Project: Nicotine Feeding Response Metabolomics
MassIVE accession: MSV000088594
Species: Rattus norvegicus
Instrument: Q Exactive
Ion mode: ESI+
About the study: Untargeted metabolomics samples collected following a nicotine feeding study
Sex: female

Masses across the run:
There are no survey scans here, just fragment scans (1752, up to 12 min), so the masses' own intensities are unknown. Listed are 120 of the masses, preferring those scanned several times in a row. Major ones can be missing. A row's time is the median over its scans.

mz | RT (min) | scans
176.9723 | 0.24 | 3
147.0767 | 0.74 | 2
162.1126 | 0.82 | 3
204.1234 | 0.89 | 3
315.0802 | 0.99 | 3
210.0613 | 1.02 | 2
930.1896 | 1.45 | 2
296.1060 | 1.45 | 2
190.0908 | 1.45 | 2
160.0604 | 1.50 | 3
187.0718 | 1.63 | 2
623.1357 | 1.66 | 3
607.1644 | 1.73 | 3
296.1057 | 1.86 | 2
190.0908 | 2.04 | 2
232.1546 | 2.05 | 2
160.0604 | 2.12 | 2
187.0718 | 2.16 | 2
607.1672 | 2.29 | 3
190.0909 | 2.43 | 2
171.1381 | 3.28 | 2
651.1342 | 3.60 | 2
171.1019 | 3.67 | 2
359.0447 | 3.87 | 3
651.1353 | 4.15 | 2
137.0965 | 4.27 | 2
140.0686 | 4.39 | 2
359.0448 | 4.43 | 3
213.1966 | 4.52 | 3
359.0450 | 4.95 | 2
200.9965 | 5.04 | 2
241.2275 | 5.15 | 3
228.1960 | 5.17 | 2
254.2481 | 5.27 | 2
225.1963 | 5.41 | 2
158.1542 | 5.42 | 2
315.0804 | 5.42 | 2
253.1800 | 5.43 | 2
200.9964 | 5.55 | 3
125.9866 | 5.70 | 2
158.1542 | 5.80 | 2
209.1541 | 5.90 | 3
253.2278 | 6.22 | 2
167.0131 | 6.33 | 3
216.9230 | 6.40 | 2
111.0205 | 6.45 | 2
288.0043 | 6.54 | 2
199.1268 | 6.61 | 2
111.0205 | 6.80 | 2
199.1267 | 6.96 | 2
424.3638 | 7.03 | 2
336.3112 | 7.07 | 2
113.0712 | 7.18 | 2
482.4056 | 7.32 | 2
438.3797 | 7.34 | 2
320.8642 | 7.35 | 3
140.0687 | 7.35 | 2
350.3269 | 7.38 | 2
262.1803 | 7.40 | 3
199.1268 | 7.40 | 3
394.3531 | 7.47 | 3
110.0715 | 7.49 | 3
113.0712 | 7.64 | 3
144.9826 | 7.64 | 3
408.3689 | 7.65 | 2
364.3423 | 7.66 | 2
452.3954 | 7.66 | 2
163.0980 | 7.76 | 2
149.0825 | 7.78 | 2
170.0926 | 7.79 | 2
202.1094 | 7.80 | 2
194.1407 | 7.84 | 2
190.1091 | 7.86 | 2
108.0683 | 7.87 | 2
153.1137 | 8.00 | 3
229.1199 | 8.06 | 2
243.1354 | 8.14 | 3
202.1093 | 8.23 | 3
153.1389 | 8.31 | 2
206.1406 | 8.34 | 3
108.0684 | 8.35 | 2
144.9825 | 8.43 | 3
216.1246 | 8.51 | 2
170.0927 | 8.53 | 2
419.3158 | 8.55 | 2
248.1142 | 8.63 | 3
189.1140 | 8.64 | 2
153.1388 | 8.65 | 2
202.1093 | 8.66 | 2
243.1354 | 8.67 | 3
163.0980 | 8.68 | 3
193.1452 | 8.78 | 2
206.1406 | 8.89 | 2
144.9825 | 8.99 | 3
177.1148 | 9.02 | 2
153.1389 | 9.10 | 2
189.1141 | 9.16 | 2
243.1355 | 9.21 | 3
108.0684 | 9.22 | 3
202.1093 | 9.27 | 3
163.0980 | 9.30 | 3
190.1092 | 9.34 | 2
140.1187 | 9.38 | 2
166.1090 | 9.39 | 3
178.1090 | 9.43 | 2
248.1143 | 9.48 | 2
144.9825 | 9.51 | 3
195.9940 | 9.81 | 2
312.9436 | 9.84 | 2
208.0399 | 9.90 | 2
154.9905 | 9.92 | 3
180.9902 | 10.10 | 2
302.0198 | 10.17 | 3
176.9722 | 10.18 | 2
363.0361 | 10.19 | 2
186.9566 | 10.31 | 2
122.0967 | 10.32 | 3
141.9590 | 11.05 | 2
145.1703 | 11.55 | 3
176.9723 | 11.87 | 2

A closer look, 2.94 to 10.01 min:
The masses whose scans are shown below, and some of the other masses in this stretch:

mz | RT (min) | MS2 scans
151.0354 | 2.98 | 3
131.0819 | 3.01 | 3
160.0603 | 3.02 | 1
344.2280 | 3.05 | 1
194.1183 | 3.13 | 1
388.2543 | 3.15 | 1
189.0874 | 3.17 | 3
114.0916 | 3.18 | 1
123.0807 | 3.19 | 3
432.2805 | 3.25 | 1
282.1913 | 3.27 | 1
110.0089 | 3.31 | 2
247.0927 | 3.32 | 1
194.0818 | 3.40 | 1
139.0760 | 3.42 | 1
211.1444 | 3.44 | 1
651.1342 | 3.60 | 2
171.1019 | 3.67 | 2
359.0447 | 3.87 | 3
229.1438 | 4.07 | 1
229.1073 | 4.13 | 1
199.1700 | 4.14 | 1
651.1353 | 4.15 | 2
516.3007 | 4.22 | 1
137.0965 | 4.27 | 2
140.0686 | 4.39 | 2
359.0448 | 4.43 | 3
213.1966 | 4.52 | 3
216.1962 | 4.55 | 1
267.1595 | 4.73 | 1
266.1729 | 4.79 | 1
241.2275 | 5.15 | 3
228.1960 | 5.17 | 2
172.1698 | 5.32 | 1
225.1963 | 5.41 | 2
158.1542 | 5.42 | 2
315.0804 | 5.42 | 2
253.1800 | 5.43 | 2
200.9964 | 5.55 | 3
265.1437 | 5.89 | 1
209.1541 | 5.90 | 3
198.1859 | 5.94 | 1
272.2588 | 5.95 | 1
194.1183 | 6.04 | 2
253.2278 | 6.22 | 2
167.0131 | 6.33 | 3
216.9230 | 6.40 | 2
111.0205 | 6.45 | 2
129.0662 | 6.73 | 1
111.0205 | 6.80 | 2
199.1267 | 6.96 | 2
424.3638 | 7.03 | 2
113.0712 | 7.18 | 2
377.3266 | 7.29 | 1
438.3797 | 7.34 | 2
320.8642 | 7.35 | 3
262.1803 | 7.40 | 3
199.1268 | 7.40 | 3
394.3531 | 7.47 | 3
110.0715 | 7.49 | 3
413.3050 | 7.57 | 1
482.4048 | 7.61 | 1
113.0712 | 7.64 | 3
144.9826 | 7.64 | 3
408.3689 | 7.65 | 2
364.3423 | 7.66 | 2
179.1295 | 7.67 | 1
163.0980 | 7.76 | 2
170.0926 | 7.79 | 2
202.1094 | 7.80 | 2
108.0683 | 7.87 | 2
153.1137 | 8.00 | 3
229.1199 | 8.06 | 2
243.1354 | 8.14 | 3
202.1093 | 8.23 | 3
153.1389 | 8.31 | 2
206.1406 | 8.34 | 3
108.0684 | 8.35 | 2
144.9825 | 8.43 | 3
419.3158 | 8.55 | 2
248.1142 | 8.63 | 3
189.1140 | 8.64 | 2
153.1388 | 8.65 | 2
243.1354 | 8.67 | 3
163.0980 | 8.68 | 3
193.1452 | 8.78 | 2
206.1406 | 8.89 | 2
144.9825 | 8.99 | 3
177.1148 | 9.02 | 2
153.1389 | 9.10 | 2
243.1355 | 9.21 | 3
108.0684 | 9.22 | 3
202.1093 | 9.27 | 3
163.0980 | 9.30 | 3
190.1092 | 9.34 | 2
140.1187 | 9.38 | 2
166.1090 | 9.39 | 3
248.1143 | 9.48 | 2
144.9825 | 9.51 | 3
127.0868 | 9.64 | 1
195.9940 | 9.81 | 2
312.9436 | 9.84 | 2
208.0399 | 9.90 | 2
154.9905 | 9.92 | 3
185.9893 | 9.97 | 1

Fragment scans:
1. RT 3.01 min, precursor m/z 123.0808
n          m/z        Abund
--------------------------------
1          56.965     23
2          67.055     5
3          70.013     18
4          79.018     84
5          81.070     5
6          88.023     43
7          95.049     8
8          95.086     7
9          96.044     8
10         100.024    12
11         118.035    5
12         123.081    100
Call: C8H11O+; most likely C8H10O as [M+H]+. No structure assigned.

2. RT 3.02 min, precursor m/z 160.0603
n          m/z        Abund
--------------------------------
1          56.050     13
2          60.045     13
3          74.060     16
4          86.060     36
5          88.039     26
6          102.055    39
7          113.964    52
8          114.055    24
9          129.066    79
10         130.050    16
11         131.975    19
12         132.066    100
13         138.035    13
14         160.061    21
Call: Composition C6H10NO4+; not identified further. Estimated probability 0.98.
Peak assignments: 56.050 C3H6N+ | 60.045 C2H6NO+ | 74.060 C3H8NO+ (loss of C3H2O3) | 86.060 C4H8NO+ (loss of C2H2O3) | 88.039 C3H6NO2+ (loss of C3H4O2) | 102.055 C4H8NO2+ (loss of C2H2O2) | 114.055 C5H8NO2+ (loss of CH2O2) | 130.050 C5H8NO3+ (loss of CH2O) | 132.066 C5H10NO3+ (loss of CO) | 160.061 C6H10NO4+ precursor
Chance of each structure: N-(2-hydroxyethyl)iminodiacetic acid, O=C(O)CN(CCO)CC(=O)O as [M+H-H2O]+ (26%) | 2-(2-oxomorpholin-4-yl)acetic acid, O=C(O)CN1CCOC(=O)C1 as [M+H]+ (5%) | none of these (69%)

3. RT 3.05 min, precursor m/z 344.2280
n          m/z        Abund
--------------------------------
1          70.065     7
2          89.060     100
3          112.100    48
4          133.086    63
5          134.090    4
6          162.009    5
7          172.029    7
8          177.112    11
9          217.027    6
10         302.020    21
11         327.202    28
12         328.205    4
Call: [M+NH4]+ of C14H30O8, probably heptaethylene glycol, OCCOCCOCCOCCOCCOCCOCCO. Estimated probability 0.90. Class: Organooxygen compounds.
Peak assignments: 89.060 C4H9O2+ from *CCOCCO | 133.086 C6H13O3+ from *CCOCCOCCO | 177.112 C8H17O4+ from *CCOCCOCCOCCO | 327.202 C14H31O8+ (loss of NH3)
Chance of each structure for C14H30O8 [M+NH4]+: heptaethylene glycol, OCCOCCOCCOCCOCCOCCOCCO (90%) | none of these (10%)

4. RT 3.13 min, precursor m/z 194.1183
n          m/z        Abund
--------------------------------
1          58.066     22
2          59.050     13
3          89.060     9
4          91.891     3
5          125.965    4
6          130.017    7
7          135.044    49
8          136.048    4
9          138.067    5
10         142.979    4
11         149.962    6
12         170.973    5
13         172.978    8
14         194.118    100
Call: Tentative composition C11H16NO2+. Estimated probability 0.66.
Peak assignments: 58.066 C3H8N+ | 59.050 C3H7O+ | 135.044 C8H7O2+ (loss of C3H9N) | 194.118 C11H16NO2+ precursor
Chance of each structure for C11H16NO2 [M]+: (3-carboxyphenyl)methyl-trimethylazanium, C[N+](C)(C)Cc1cccc(C(=O)O)c1 (46%) | (4-carboxyphenyl)methyl-trimethylazanium, C[N+](C)(C)Cc1ccc(C(=O)O)cc1 (5%) | none of these (49%)

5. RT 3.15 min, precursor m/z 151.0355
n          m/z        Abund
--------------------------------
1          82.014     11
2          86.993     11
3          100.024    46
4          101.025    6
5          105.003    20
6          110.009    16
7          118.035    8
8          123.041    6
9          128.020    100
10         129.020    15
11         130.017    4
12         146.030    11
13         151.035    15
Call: Likely magnesium adduct ion: MgC5H7N2O2+. Estimated probability 0.79.

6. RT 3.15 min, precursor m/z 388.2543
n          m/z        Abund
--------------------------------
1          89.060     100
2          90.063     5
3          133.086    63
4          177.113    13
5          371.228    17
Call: [M+NH4]+ of C16H34O9, probably Octaethylene glycol, OCCOCCOCCOCCOCCOCCOCCOCCO. Estimated probability 0.90. Class: Organooxygen compounds.
Peak assignments: 89.060 C4H9O2+ from *CCOCCO | 133.086 C6H13O3+ from *CCOCCOCCO | 177.113 C8H17O4+ from *CCOCCOCCOCCO | 371.228 C16H35O9+ (loss of NH3)
Chance of each structure for C16H34O9 [M+NH4]+: Octaethylene glycol, OCCOCCOCCOCCOCCOCCOCCOCCO (90%) | none of these (10%)

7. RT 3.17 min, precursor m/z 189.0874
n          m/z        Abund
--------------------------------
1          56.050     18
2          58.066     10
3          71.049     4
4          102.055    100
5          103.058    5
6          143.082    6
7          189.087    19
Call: [M+H]+ of C7H12N2O4; best candidate, uncertain: 2-[3-(carboxymethyl)imidazolidin-1-yl]acetic acid, O=C(O)CN1CCN(CC(=O)O)C1. Estimated probability 0.63. Class: Carboxylic acids and derivatives.
Peak assignments: 56.050 C3H6N+ | 58.066 C3H8N+ | 71.049 C4H7O+ | 102.055 C4H8NO2+ (loss of C3H5NO2) | 143.082 C6H11N2O2+ (loss of CH2O2) | 189.087 C7H13N2O4+ precursor
Chance of each structure for C7H12N2O4 [M+H]+: 2-[3-(carboxymethyl)imidazolidin-1-yl]acetic acid, O=C(O)CN1CCN(CC(=O)O)C1 (63%) | none of these (37%)

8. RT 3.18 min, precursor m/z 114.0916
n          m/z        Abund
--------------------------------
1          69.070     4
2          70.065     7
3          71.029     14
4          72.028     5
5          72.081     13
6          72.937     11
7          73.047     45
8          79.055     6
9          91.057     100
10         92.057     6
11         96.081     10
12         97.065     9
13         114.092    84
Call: C6H12NO+; most likely C6H11NO as [M+H]+. No structure assigned. Much of the strong signal is not assigned to this ion.

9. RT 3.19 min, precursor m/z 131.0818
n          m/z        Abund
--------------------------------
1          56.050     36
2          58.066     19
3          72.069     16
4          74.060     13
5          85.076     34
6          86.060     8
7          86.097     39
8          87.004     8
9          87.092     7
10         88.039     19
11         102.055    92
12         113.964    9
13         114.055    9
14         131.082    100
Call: C5H11N2O2+; most likely C5H10N2O2 as [M+H]+. No structure assigned. Estimated probability 0.88.
Peak assignments: 56.050 C3H6N+ (loss of C2H5NO2) | 58.066 C3H8N+ (loss of C2H3NO2) | 74.060 C3H8NO+ (loss of C2H3NO) | 85.076 C4H9N2+ (loss of CH2O2) | 86.060 C4H8NO+ (loss of CH3NO) | 87.092 C4H11N2+ (loss of CO2) | 88.039 C3H6NO2+ (loss of C2H5N) | 102.055 C4H8NO2+ (loss of CH3N) | 114.055 C5H8NO2+ (loss of NH3) | 131.082 C5H11N2O2+ precursor
Chance of each structure for C5H10N2O2 [M+H]+: 2-imidazolidin-1-ylacetic acid, O=C(O)CN1CCNC1 (26%) | none of these (74%)

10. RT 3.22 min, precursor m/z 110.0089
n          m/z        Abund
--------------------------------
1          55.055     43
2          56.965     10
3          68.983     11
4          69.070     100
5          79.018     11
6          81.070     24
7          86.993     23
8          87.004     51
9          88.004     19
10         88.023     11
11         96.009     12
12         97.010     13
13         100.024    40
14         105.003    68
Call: Likely magnesium adduct ion: MgC3H4NO2+. This scan alone may not settle the call. Estimated probability 0.87.

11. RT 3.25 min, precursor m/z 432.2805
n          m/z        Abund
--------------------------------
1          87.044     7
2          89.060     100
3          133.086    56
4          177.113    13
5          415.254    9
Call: [M+NH4]+ of C18H38O10, probably Nonaethylene glycol, OCCOCCOCCOCCOCCOCCOCCOCCOCCO. Estimated probability 0.88. Class: Organooxygen compounds.
Peak assignments: 87.044 C4H7O2+ | 89.060 C4H9O2+ from *CCOCCO | 133.086 C6H13O3+ from *CCOCCOCCO | 177.113 C8H17O4+ from *CCOCCOCCOCCO | 415.254 C18H39O10+ (loss of NH3)
Chance of each structure for C18H38O10 [M+NH4]+: Nonaethylene glycol, OCCOCCOCCOCCOCCOCCOCCOCCOCCO (88%) | none of these (12%)

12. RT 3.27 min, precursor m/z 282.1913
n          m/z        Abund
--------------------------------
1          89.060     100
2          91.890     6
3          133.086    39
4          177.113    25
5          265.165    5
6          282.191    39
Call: [M+NH4]+ of C12H24O6, probably 18-Crown-6, C1COCCOCCOCCOCCOCCO1. Estimated probability 0.79. Class: Organooxygen compounds.
Peak assignments: 89.060 C4H9O2+ | 133.086 C6H13O3+ | 177.113 C8H17O4+ | 265.165 C12H25O6+ (loss of NH3) | 282.191 C12H28NO6+ precursor
Chance of each structure for C12H24O6 [M+NH4]+: 18-Crown-6, C1COCCOCCOCCOCCOCCO1 (79%) | none of these (21%)

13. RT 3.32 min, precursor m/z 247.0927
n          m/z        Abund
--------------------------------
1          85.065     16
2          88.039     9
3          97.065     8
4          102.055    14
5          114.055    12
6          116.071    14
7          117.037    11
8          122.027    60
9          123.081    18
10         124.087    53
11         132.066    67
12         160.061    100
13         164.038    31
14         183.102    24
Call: Tentative composition C9H15N2O6+. Estimated probability 0.79. Class: Carboxylic acids and derivatives.
Peak assignments: 85.065 C5H9O+ | 88.039 C3H6NO2+ | 97.065 C6H9O+ | 102.055 C4H8NO2+ | 114.055 C5H8NO2+ | 116.071 C5H10NO2+ | 123.081 C8H11O+ | 132.066 C5H10NO3+ | 160.061 C6H10NO4+ (loss of C3H5NO2)
Chance of each structure for C9H16N2O7 [M+H-H2O]+: O=C(O)CN(CO)CCN(CC(=O)O)CC(=O)O (21%) | none of these (79%)

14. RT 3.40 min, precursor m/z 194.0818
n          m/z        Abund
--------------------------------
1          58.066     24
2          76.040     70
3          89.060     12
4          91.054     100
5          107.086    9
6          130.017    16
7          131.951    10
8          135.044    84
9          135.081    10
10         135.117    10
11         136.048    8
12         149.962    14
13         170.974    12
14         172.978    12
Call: [M+H]+ of C10H11NO3, probably Phenylacetylglycine, O=C(O)CNC(=O)Cc1ccccc1. Estimated probability 0.72.
Peak assignments: 58.066 C3H8N+ | 76.040 C2H6NO2+ | 89.060 C4H9O2+ | 91.054 C7H7+ benzyl/tropylium | 107.086 C8H11+ (loss of C2HNO3) | 135.044 C8H7O2+ (loss of C2H5NO) | 135.081 C9H11O+ (loss of CHNO2)
Chance of each structure for C10H11NO3 [M+H]+: Phenylacetylglycine, O=C(O)CNC(=O)Cc1ccccc1 (72%) | none of these (28%)

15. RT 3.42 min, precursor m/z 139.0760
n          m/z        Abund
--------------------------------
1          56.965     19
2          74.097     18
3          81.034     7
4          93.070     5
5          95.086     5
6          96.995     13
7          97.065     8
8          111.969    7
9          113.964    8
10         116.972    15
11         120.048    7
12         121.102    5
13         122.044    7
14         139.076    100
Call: Composition C8H11O2+; not identified further. Possibly formed in the source.

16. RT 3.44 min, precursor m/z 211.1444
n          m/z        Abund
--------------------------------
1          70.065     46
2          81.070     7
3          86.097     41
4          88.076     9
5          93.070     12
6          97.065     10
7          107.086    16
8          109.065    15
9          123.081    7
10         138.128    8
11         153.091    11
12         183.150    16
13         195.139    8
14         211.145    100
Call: Likely Cyclo(proline-leucine), CC(C)CC1NC(=O)C2CCCN2C1=O or a close isomer (C11H18N2O2, [M+H]+). Estimated probability 0.82. Class: Carboxylic acids and derivatives.
Peak assignments: 70.065 C4H8N+ | 81.070 C6H9+ | 86.097 C5H12N+ | 88.076 C4H10NO+ | 93.070 C7H9+ | 97.065 C6H9O+ | 107.086 C8H11+ | 109.065 C7H9O+ | 123.081 C8H11O+ (loss of C3H8N2O) | 138.128 C9H16N+ (loss of C2H3NO2) | 153.091 C9H13O2+ (loss of C2H6N2) | 183.150 C10H19N2O+ (loss of CO) | 211.145 C11H19N2O2+ precursor
Chance of each structure for C11H18N2O2 [M+H]+: Cyclo(proline-leucine), CC(C)CC1NC(=O)C2CCCN2C1=O (48%) | none of these (52%)

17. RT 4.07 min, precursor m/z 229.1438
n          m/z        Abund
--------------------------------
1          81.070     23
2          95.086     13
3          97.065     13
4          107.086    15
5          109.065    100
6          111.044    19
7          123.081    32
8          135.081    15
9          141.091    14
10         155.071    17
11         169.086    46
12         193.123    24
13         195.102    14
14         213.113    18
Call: C12H21O4+; most likely C12H20O4 as [M+H]+. No structure assigned. Estimated probability 0.97.
Peak assignments: 81.070 C6H9+ | 95.086 C7H11+ | 97.065 C6H9O+ | 107.086 C8H11+ | 109.065 C7H9O+ | 111.044 C6H7O2+ | 123.081 C8H11O+ | 135.081 C9H11O+ | 141.091 C8H13O2+ (loss of C4H8O2) | 155.071 C8H11O3+ (loss of C4H10O) | 169.086 C9H13O3+ (loss of C3H8O) | 193.123 C12H17O2+ (loss of 2 H2O) | 195.102 C11H15O3+ | 213.113 C11H17O4+ (loss of CH4)

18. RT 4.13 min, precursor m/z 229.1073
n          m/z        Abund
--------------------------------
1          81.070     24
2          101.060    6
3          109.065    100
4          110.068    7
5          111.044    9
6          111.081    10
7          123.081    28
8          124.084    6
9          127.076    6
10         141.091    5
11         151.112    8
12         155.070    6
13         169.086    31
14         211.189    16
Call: C11H17O5+; most likely C11H16O5 as [M+H]+. No structure assigned. Estimated probability 0.93.
Peak assignments: 81.070 C6H9+ | 101.060 C5H9O2+ | 109.065 C7H9O+ | 111.044 C6H7O2+ | 111.081 C7H11O+ | 123.081 C8H11O+ | 127.076 C7H11O2+ | 141.091 C8H13O2+ (loss of C3H4O3) | 151.112 C10H15O+ (loss of CH2O4) | 155.070 C8H11O3+ (loss of C3H6O2) | 169.086 C9H13O3+ (loss of C2H4O2)

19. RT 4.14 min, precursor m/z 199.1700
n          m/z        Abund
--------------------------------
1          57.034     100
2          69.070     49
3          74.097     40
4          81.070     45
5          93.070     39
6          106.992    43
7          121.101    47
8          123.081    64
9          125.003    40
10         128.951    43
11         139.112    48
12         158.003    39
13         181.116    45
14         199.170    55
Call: C12H23O2+; most likely C12H22O2 as [M+H]+. No structure assigned. Estimated probability 0.94.
Peak assignments: 57.034 C3H5O+ | 69.070 C5H9+ | 81.070 C6H9+ | 93.070 C7H9+ | 121.101 C9H13+ | 139.112 C9H15O+ (loss of C3H8O) | 199.170 C12H23O2+ precursor

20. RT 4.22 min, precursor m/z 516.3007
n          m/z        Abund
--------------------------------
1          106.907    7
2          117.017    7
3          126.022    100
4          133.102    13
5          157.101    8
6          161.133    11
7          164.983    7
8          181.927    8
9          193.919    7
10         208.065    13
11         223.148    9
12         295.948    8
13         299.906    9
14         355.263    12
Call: Composition C26H46NO7S+; not identified further. Estimated probability 0.94. Class: Steroids and steroid derivatives.
Peak assignments: 126.022 C2H8NO3S+ | 133.102 C10H13+ | 157.101 C12H13+ | 161.133 C12H17+ | 208.065 C7H14NO4S+ | 223.148 C17H19+ | 355.263 C24H35O2+
Chance of each structure for C26H45NO7S [M+H]+: taurohyocholic acid, CC(CCC(=O)NCCS(=O)(=O)O)C1CCC2C3C(O)C(O)C4CC(O)CCC4(C)C3CCC12C (8%) | CC(CCC(=O)NCCS(=O)(=O)O)C1CCC2C3CC(O)C4CC(O)CCC4(C)C3CC(O)C12C (7%) | CC(CCC(=O)NCCS(=O)(=O)O)C1CCC2C3(O)CCC4CC(O)CCC4(C)C3CC(O)C12C (6%) | none of these (79%)

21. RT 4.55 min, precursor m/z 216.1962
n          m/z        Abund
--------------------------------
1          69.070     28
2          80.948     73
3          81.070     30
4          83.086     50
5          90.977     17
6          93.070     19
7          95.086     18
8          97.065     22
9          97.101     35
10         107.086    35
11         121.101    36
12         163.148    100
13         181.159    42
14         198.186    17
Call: Composition C12H26NO2+; not identified further. Estimated probability 1.00.
Peak assignments: 69.070 C5H9+ | 81.070 C6H9+ | 83.086 C6H11+ | 93.070 C7H9+ | 95.086 C7H11+ | 97.065 C6H9O+ | 97.101 C7H13+ | 107.086 C8H11+ | 121.101 C9H13+ | 163.148 C12H19+ (loss of 2 H2O + NH3) | 181.159 C12H21O+ (loss of H2O + NH3) | 198.186 C12H24NO+ (loss of H2O)
Chance of each structure for C12H25NO2 [M+H]+: 12-hydroxydodecanamide, NC(=O)CCCCCCCCCCCO (15%) | 3-hydroxydodecanamide, CCCCCCCCCC(O)CC(N)=O (7%) | none of these (78%)

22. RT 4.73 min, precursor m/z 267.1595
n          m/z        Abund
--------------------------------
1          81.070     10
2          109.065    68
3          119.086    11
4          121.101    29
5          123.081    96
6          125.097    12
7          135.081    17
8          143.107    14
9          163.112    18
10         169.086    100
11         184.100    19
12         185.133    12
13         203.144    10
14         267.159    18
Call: Composition C15H23O4+; not identified further. Estimated probability 1.00.
Peak assignments: 81.070 C6H9+ | 109.065 C7H9O+ | 119.086 C9H11+ | 121.101 C9H13+ | 123.081 C8H11O+ | 125.097 C8H13O+ | 135.081 C9H11O+ | 143.107 C8H15O2+ | 163.112 C11H15O+ | 169.086 C9H13O3+ (loss of C6H10O) | 185.133 C14H17+ | 203.144 C14H19O+ (loss of CH2O2 + H2O) | 267.159 C15H23O4+ precursor

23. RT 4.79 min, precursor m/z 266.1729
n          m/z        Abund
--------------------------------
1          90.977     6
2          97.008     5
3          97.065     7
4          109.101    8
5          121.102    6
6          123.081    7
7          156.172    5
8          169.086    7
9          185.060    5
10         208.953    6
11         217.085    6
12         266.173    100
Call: C13H25NNaO3+; most likely C13H25NO3 as [M+Na]+. No structure assigned. Estimated probability 0.92. Class: Fatty Acyls. Another ion of the same compound would help confirm this.
Peak assignments: 97.065 C6H9O+ | 109.101 C8H13+ | 121.102 C9H13+ | 123.081 C8H11O+ | 169.086 C9H13O3+ | 266.173 C13H25NNaO3+ precursor

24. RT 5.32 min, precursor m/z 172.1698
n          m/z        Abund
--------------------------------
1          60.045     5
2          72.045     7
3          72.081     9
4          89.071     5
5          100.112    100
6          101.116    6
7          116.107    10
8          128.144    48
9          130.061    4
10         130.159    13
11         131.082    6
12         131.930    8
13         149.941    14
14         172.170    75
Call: C10H22NO+; most likely C10H21NO as [M+H]+. No structure assigned. Estimated probability 0.91.
Peak assignments: 60.045 C2H6NO+ | 72.045 C3H6NO+ | 72.081 C4H10N+ | 100.112 C6H14N+ (loss of C4H8O) | 116.107 C6H14NO+ (loss of C4H8) | 128.144 C8H18N+ (loss of C2H4O) | 130.159 C8H20N+ (loss of C2H2O) | 172.170 C10H22NO+ precursor

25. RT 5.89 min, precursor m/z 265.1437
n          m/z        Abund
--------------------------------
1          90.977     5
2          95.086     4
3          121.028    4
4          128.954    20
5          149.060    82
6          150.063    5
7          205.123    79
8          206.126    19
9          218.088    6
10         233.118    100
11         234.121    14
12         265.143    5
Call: C15H21O4+; most likely C15H20O4 as [M+H]+. No structure assigned. Estimated probability 0.97. Class: Organooxygen compounds.
Peak assignments: 95.086 C7H11+ | 121.028 C7H5O2+ | 149.060 C9H9O2+ | 205.123 C13H17O2+ (loss of C2H4O2) | 233.118 C14H17O3+ (loss of CH4O) | 265.143 C15H21O4+ precursor
Chance of each structure for C15H20O4 [M+H]+: methyl 6-(4-ethoxyphenyl)-6-oxohexanoate, CCOc1ccc(C(=O)CCCCC(=O)OC)cc1 (44%) | none of these (56%)

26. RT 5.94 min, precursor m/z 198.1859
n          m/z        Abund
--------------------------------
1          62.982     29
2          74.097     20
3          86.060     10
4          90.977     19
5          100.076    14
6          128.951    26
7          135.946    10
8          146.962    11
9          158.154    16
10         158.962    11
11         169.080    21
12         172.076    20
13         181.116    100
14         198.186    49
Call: Tentative composition C12H24NO+. The call may need more than this one scan. Much of the strong signal is not assigned to this ion.

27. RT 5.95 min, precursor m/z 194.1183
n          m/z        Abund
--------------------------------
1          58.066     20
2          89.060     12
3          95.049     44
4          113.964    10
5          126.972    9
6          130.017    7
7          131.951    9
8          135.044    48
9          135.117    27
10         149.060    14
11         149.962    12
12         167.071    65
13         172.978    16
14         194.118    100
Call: Tentative composition C11H16NO2+. Estimated probability 0.84.
Peak assignments: 58.066 C3H8N+ | 95.049 C6H7O+ (loss of C5H9NO) | 135.044 C8H7O2+ (loss of C3H9N) | 135.117 C10H15+ (loss of CHNO2) | 149.060 C9H9O2+ (loss of C2H7N) | 194.118 C11H16NO2+ precursor

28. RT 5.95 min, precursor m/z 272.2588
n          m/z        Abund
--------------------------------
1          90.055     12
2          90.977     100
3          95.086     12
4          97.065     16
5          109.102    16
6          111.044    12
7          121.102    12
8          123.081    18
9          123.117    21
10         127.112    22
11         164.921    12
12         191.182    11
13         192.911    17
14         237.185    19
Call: Composition C16H34NO2+; not identified further. Much of the strong signal is not assigned to this ion.

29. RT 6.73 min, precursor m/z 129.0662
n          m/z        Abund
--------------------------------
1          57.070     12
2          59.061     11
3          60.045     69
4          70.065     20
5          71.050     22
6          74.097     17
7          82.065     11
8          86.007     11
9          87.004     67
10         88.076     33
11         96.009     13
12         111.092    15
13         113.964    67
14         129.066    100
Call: Tentative composition C5H9N2O2+.

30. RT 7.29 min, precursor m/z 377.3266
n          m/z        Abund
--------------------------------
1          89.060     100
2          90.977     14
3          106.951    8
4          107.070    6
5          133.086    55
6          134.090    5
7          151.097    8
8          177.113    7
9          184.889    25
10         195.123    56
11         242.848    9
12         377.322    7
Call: C21H45O5+; most likely C21H44O5 as [M+H]+. No structure assigned. Estimated probability 0.98. Class: Organooxygen compounds.
Peak assignments: 107.070 C4H11O3+ | 151.097 C6H15O4+ | 195.123 C8H19O5+
Chance of each structure for C21H44O5 [M+H]+: 2-[2-[2-(2-tridecoxyethoxy)ethoxy]ethoxy]ethanol, CCCCCCCCCCCCCOCCOCCOCCOCCO (46%) | 2-[2-[2-[2-(11-methyldodecoxy)ethoxy]ethoxy]ethoxy]ethanol, CC(C)CCCCCCCCCCOCCOCCOCCOCCO (3%) | none of these (51%)

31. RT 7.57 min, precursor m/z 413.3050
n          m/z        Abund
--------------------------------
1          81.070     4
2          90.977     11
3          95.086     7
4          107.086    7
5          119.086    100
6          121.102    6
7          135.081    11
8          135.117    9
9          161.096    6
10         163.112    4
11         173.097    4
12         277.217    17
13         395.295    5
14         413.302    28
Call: Level 4: C27H41O3+.
Peak assignments: 81.070 C6H9+ | 95.086 C7H11+ | 107.086 C8H11+ | 119.086 C9H11+ | 121.102 C9H13+ | 135.081 C9H11O+ | 135.117 C10H15+ | 161.096 C11H13O+ | 163.112 C11H15O+ | 173.097 C12H13O+ | 277.217 C18H29O2+ | 395.295 C27H39O2+ (loss of H2O) | 413.302 C27H41O3+ precursor

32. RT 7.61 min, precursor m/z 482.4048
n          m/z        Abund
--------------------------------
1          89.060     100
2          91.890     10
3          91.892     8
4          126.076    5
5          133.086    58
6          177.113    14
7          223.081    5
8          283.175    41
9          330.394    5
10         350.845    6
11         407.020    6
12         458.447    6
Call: C25H56NO7+; most likely C25H52O7 as [M+NH4]+. No structure assigned. Estimated probability 0.91. Class: Organooxygen compounds.
Peak assignments: 283.175 C12H27O7+
Chance of each structure for C25H52O7 [M+NH4]+: CCCCCCCCCCCCCOCCOCCOCCOCCOCCOCCO (28%) | CCCCCCCCCCCC(C)OCCOCCOCCOCCOCCOCCO (in silico) (6%) | none of these (66%)

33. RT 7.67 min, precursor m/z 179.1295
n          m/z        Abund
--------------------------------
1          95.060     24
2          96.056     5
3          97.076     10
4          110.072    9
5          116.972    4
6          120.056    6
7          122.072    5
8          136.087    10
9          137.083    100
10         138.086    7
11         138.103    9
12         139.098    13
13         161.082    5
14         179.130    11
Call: Composition C9H15N4+; not identified further. Estimated probability 1.00.
Peak assignments: 95.060 C5H7N2+ (loss of C4H8N2) | 96.056 C4H6N3+ (loss of C5H9N) | 97.076 C5H9N2+ (loss of C4H6N2) | 110.072 C5H8N3+ (loss of C4H7N) | 120.056 C6H6N3+ (loss of C3H9N) | 122.072 C6H8N3+ (loss of C3H7N) | 136.087 C7H10N3+ (loss of C2H5N) | 137.083 C6H9N4+ (loss of C3H6) | 138.103 C7H12N3+ (loss of C2H3N) | 139.098 C6H11N4+ (loss of C3H4) | 179.130 C9H15N4+ precursor

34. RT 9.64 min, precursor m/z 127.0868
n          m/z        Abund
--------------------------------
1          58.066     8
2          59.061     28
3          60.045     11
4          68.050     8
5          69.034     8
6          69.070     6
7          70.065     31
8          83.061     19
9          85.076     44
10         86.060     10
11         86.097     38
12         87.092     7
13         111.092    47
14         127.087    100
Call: C6H11N2O+; most likely C6H10N2O as [M+H]+. No structure assigned. Estimated probability 0.83.
Peak assignments: 58.066 C3H8N+ (loss of C3H3NO) | 59.061 C2H7N2+ (loss of C4H4O) | 60.045 C2H6NO+ (loss of C4H5N) | 68.050 C4H6N+ (loss of C2H5NO) | 69.034 C4H5O+ (loss of C2H6N2) | 69.070 C5H9+ (loss of CH2N2O) | 70.065 C4H8N+ (loss of C2H3NO) | 83.061 C4H7N2+ (loss of C2H4O) | 85.076 C4H9N2+ (loss of C2H2O) | 86.060 C4H8NO+ (loss of C2H3N) | 127.087 C6H11N2O+ precursor

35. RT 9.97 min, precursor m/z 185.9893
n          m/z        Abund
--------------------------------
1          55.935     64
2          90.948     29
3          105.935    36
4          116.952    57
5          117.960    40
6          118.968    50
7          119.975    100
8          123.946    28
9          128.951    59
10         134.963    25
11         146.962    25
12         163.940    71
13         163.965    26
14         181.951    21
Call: Reads as inorganic or metal-containing ion. Estimated probability 0.80.

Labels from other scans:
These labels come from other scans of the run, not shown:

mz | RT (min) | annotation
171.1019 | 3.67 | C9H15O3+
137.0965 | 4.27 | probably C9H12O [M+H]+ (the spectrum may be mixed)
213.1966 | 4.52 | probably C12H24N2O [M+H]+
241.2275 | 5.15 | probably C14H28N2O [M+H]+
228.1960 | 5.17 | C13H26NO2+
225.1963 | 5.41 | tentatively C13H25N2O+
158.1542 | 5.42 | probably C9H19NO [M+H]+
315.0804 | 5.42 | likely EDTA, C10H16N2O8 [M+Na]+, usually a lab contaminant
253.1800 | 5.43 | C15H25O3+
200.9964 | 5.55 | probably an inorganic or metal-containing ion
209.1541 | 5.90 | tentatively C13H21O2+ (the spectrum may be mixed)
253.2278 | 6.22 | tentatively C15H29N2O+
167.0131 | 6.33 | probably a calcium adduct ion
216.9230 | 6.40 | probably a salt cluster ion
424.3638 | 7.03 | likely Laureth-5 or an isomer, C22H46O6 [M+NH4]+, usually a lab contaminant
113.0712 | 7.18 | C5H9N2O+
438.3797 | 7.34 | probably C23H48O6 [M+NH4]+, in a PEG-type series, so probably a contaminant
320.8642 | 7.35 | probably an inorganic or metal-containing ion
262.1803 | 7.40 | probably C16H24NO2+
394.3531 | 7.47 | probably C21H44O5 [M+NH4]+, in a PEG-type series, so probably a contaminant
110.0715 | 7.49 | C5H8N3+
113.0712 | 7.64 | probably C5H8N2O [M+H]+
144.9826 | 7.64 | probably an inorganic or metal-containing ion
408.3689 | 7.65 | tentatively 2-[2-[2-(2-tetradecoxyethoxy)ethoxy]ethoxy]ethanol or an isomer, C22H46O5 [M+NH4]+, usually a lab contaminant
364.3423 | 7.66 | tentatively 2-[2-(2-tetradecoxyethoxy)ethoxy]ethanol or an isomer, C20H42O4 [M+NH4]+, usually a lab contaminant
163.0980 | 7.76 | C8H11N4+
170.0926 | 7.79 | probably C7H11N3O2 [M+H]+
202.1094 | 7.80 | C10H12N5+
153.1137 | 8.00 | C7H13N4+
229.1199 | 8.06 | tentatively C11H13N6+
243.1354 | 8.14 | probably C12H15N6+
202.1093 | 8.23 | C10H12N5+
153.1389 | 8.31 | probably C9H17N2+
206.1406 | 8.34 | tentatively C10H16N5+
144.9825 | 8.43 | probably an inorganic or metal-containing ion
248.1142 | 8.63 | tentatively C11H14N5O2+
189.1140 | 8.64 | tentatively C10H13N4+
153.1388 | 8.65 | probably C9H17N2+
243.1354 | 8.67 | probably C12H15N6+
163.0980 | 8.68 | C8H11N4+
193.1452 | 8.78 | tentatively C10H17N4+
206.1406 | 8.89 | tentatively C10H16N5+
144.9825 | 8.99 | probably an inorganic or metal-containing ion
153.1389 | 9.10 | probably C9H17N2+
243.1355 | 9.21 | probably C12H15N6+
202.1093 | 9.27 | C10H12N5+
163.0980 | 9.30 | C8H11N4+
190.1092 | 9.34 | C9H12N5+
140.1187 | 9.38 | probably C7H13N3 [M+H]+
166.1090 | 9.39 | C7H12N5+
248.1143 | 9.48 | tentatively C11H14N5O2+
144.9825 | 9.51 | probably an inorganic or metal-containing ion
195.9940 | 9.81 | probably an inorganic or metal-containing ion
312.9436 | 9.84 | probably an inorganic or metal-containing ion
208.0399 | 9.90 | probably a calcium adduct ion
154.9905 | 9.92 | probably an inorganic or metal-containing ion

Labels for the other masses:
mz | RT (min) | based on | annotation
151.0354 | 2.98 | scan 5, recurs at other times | probably a magnesium adduct ion (perhaps background, or a peak's tail)
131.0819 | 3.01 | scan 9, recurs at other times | probably C5H10N2O2 [M+H]+ (perhaps background, or a peak's tail)
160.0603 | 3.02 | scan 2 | C6H10NO4+
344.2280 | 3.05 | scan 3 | likely heptaethylene glycol, C14H30O8 [M+NH4]+, usually a lab contaminant
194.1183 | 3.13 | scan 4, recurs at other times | tentatively C11H16NO2+ (perhaps background, or a peak's tail)
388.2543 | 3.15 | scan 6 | likely Octaethylene glycol, C16H34O9 [M+NH4]+, usually a lab contaminant
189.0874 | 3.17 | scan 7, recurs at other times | tentatively 2-[3-(carboxymethyl)imidazolidin-1-yl]acetic acid, C7H12N2O4 [M+H]+ (perhaps background, or a peak's tail)
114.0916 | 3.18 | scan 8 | probably C6H11NO [M+H]+ (the spectrum may be mixed)
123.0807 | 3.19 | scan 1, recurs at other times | probably C8H10O [M+H]+ (perhaps background, or a peak's tail)
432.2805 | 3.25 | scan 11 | likely Nonaethylene glycol, C18H38O10 [M+NH4]+, usually a lab contaminant
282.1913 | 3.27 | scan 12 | likely 18-Crown-6, C12H24O6 [M+NH4]+, usually a lab contaminant
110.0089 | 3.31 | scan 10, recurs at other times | probably a magnesium adduct ion (perhaps background, or a peak's tail)
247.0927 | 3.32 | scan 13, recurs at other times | tentatively C9H15N2O6+ (perhaps background, or a peak's tail)
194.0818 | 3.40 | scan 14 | likely Phenylacetylglycine, C10H11NO3 [M+H]+
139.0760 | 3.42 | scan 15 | probably C8H11O2+
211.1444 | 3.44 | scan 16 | likely Cyclo(proline-leucine) or an isomer, C11H18N2O2 [M+H]+
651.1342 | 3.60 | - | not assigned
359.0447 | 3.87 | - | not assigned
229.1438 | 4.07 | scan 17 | probably C12H20O4 [M+H]+
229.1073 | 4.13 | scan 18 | probably C11H16O5 [M+H]+
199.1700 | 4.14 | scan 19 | probably C12H22O2 [M+H]+
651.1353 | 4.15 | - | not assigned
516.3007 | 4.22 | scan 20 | C26H46NO7S+
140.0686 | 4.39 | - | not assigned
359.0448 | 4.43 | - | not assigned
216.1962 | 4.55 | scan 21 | C12H26NO2+
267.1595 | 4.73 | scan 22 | C15H23O4+
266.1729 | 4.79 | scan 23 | probably C13H25NO3 [M+Na]+
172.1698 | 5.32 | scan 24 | probably C10H21NO [M+H]+
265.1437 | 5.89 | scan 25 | probably C15H20O4 [M+H]+
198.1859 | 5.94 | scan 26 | tentatively C12H24NO+ (the spectrum may be mixed)
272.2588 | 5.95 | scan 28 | probably C16H34NO2+ (the spectrum may be mixed)
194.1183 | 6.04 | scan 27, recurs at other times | tentatively C11H16NO2+ (perhaps background, or a peak's tail)
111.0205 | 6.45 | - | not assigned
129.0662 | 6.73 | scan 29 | tentatively C5H9N2O2+
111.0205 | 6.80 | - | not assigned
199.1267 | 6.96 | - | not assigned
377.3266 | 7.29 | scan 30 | probably C21H44O5 [M+H]+
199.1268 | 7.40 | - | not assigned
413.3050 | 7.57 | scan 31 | C27H41O3+
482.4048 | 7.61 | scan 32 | probably C25H52O7 [M+NH4]+, in a PEG-type series, so probably a contaminant
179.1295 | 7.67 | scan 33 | C9H15N4+
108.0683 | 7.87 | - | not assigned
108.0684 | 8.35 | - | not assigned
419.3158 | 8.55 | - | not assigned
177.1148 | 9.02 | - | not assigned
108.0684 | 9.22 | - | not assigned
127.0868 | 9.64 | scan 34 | probably C6H10N2O [M+H]+
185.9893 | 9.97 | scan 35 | probably an inorganic or metal-containing ion